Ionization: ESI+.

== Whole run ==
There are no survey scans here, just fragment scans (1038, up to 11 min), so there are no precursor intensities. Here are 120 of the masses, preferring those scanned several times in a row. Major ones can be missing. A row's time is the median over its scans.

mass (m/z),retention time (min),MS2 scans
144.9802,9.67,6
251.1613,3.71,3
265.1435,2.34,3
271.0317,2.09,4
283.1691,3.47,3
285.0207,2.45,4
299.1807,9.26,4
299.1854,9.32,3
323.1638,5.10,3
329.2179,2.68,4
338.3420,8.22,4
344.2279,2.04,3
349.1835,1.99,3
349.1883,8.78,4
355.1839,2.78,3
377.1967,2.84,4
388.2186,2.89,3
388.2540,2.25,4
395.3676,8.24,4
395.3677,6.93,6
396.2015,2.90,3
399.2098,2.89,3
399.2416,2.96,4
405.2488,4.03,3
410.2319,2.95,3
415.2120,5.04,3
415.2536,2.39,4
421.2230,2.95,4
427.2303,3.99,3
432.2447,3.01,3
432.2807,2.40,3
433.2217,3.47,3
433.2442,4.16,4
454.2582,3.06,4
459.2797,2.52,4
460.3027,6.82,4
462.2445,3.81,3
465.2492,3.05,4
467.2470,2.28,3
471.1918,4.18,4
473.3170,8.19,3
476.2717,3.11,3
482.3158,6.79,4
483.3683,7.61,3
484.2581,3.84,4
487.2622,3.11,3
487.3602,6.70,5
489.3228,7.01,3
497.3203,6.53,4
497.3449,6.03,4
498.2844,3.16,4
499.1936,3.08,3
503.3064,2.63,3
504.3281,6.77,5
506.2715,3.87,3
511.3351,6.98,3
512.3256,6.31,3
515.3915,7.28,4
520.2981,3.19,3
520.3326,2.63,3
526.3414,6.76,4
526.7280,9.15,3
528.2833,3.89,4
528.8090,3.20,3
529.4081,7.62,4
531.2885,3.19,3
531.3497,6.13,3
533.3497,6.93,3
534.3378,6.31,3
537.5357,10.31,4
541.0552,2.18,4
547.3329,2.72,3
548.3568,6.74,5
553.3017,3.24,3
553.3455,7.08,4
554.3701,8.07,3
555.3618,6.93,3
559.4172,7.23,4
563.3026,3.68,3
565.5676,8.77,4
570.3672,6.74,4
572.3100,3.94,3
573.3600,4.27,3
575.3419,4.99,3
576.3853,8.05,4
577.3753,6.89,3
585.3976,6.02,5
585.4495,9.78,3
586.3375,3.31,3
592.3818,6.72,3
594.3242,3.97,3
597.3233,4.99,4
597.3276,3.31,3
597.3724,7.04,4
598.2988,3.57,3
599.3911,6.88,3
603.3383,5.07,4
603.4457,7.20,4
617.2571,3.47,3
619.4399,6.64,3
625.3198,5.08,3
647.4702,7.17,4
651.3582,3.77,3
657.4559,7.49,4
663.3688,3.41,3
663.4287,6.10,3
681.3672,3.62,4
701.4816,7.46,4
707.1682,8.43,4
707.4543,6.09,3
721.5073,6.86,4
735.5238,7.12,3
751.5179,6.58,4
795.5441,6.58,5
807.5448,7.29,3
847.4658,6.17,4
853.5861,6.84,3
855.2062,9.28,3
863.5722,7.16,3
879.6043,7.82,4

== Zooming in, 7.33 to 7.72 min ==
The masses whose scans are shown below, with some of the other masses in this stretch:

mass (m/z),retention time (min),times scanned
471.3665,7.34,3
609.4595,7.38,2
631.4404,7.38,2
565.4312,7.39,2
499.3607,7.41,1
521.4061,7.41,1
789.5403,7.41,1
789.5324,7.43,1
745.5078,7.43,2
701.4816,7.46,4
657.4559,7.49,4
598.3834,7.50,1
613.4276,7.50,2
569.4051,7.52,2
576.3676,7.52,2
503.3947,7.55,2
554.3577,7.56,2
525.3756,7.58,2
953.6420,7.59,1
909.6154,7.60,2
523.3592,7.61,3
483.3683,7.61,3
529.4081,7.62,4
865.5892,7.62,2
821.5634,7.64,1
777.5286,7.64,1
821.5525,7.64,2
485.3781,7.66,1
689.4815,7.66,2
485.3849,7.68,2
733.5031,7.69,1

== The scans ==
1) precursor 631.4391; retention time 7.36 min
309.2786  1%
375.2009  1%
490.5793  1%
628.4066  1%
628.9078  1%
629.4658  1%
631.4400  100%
Tentative composition C32H64NaO10+. This scan alone may not settle the call.

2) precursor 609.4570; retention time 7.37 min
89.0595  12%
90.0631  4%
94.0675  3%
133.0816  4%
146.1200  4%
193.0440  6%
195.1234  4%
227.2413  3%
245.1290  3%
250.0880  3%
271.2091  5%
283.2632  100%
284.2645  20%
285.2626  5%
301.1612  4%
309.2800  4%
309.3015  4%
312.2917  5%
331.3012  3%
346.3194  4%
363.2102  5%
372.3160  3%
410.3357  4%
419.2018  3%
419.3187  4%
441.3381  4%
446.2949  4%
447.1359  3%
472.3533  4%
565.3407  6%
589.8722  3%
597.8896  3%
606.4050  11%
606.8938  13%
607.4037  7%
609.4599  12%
Tentative composition C32H65O10+.
Annotated peaks: 609.4599 = C32H65O10+ precursor | 283.2632 = C18H35O2+ | 89.0595 = C4H9O2+
Structure candidates for C32H64O10 [M+H]+, most likely first: CCCCCCCCCCCCCCCC(=O)OCCOCCOCCOCCOCCOCCOCCOCCO (0.14) | CCCCCCCCCCCCCCCCCC(=O)OCCOCCOCCOCCOCC(O)COCC(O)CO (0.03) | other (0.83)

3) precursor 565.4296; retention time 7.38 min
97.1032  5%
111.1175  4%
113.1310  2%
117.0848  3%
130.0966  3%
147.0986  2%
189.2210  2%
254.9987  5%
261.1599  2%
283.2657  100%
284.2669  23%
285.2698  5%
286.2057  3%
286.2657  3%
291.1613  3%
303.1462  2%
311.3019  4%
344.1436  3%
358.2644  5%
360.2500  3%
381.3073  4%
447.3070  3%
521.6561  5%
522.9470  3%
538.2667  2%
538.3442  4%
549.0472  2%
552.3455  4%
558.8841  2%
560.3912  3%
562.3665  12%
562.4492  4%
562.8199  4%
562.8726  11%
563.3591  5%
Tentative composition C30H61O9+. This scan alone may not settle the call.

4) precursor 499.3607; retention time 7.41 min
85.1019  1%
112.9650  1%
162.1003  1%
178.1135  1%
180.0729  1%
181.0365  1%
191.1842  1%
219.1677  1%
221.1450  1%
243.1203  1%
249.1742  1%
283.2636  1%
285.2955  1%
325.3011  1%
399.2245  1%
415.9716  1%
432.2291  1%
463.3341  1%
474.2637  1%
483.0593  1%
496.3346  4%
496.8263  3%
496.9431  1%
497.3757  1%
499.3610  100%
Composition C26H52NaO7+; not identified further. This ion alone may not settle the call.

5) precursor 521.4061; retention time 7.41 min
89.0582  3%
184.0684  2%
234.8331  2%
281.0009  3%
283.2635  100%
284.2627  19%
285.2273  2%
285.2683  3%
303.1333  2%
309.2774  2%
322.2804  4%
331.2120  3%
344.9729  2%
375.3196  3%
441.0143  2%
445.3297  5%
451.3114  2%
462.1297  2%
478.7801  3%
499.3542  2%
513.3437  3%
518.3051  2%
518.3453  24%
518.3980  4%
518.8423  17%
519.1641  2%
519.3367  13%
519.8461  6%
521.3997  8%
Tentative composition C28H57O8+. This scan alone may not settle the call.
Annotated peaks: 521.3997 = C28H57O8+ precursor | 283.2635 = C18H35O2+

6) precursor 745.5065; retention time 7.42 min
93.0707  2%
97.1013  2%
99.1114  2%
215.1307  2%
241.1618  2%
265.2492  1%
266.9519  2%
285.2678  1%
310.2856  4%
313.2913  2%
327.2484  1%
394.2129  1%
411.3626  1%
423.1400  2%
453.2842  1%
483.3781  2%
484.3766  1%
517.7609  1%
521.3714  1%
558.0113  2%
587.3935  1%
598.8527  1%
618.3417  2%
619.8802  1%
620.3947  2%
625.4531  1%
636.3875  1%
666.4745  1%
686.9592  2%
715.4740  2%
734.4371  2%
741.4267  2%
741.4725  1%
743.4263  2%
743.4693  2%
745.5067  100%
Tentative composition C38H74NaO12+. This scan alone may not settle the call.

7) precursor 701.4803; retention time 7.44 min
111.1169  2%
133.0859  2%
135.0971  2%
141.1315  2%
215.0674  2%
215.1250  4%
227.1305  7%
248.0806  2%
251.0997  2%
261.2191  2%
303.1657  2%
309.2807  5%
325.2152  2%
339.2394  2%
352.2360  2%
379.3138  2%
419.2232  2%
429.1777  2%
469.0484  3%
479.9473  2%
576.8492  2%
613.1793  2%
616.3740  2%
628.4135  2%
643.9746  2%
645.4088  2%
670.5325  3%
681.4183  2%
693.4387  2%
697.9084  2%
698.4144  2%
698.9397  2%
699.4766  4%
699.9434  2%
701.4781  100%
Tentative composition C36H70NaO11+. This scan alone may not settle the call.

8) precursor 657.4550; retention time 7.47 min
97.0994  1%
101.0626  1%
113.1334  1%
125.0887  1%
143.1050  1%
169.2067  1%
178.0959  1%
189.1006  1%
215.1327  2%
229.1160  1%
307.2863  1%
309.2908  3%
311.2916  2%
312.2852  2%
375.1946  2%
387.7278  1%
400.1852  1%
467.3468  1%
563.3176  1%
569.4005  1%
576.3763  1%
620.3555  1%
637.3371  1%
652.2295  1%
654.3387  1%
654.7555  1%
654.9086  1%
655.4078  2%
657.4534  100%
Tentative composition C34H66NaO10+. This scan alone may not settle the call.

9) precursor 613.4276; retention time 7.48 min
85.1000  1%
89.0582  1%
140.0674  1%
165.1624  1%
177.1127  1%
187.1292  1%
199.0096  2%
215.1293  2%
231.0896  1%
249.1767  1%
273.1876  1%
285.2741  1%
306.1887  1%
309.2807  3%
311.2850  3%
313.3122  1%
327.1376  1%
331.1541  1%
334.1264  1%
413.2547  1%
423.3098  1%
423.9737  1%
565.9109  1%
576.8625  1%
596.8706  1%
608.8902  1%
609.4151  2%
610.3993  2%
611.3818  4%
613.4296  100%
Composition C32H62NaO9+; not identified further. This scan alone may not settle the call.

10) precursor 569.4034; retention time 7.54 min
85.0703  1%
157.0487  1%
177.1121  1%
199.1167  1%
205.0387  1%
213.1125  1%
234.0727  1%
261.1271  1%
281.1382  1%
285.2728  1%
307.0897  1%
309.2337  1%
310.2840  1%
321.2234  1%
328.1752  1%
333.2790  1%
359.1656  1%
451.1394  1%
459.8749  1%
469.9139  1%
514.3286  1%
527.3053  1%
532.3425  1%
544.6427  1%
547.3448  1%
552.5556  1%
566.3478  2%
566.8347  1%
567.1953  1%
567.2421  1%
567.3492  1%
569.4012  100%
Tentative composition C30H58NaO8+. This scan alone may not settle the call.

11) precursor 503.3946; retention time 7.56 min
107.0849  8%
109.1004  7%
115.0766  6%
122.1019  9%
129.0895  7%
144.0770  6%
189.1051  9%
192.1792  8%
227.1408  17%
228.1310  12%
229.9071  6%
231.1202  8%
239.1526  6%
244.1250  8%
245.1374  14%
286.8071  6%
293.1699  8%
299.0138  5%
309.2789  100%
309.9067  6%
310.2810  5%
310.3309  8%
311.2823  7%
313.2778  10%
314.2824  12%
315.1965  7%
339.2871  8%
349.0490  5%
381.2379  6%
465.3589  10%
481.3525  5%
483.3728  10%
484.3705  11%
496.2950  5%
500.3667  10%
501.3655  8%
Ion C28H55O7+, likely [M+H]+ of C28H54O7; structure open. This scan alone may not settle the call.
Annotated peaks: 309.2789 = C20H37O2+ | 245.1374 = C12H21O5+ | 109.1004 = C8H13+ | 107.0849 = C8H11+

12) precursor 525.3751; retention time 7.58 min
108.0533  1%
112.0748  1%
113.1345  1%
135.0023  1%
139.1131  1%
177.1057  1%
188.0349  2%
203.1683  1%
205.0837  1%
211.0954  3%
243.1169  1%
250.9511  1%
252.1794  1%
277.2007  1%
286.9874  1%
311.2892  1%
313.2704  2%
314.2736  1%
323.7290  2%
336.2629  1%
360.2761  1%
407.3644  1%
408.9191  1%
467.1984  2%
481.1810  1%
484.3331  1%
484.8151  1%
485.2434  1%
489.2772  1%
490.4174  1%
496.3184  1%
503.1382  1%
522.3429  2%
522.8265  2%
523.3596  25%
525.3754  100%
Elutes with scan 11, and the two masses fit one molecule, C28H54O7, as [M+H]+ there and [M+Na]+ here. That would make the ion C28H54NaO7+.

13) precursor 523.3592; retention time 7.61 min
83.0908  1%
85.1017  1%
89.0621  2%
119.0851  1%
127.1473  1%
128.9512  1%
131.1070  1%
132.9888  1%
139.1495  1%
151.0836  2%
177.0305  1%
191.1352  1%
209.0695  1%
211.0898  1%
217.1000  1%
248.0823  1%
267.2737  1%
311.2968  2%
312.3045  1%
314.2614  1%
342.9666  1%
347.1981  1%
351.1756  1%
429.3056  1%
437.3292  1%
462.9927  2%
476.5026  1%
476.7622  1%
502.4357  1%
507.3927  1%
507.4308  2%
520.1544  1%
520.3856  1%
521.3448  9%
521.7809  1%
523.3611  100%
Tentative composition C28H52NaO7+. This scan alone may not settle the call.

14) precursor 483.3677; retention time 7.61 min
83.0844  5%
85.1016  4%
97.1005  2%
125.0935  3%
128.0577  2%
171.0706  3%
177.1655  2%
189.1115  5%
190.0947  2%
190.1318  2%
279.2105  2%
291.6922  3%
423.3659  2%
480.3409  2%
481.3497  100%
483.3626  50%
Tentative formulas, best first: C28H51O6+, score 0.38.

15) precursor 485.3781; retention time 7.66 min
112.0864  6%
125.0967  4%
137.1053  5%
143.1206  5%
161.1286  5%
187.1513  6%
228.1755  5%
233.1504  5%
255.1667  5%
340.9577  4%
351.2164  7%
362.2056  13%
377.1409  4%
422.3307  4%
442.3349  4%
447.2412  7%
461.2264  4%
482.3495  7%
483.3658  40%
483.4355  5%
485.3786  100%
Low-mass fragments fit 161.1286 C7H17N2O2+, 112.0864 C5H10N3+.

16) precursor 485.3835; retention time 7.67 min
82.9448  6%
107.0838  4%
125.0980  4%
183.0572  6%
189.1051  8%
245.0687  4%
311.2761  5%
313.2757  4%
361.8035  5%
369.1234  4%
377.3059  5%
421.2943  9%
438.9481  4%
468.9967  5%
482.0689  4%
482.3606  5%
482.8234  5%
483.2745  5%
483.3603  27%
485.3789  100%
Tentative composition C26H54NaO6+. This scan alone may not settle the call.

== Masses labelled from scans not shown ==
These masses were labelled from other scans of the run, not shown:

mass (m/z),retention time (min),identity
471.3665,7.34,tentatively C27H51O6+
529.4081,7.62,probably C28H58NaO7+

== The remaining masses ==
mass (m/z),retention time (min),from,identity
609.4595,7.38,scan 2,tentatively C32H65O10+
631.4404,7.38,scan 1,tentatively C32H64NaO10+
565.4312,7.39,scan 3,tentatively C30H61O9+
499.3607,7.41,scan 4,probably C26H52NaO7+
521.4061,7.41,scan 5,tentatively C28H57O8+
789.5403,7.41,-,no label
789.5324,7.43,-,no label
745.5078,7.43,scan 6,tentatively C38H74NaO12+
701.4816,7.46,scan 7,tentatively C36H70NaO11+
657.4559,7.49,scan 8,tentatively C34H66NaO10+
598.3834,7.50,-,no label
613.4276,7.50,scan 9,probably C32H62NaO9+
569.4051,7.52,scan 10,tentatively C30H58NaO8+
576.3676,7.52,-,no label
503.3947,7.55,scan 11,probably C28H54O7 [M+H]+
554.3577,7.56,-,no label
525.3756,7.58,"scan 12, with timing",probably [M+Na]+ of the molecule that gives 503.3947 (C28H54O7)
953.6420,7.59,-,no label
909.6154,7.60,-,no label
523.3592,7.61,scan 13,tentatively C28H52NaO7+
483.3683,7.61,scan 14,no label
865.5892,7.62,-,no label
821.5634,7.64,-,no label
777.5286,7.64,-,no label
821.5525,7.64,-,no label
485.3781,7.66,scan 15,no label
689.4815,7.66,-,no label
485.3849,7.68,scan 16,tentatively C26H54NaO6+
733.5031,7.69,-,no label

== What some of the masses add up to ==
- At 7.55 min, 2 masses probably come from one molecule, C28H54O7: 503.3947 [M+H]+ and 525.3756 [M+Na]+.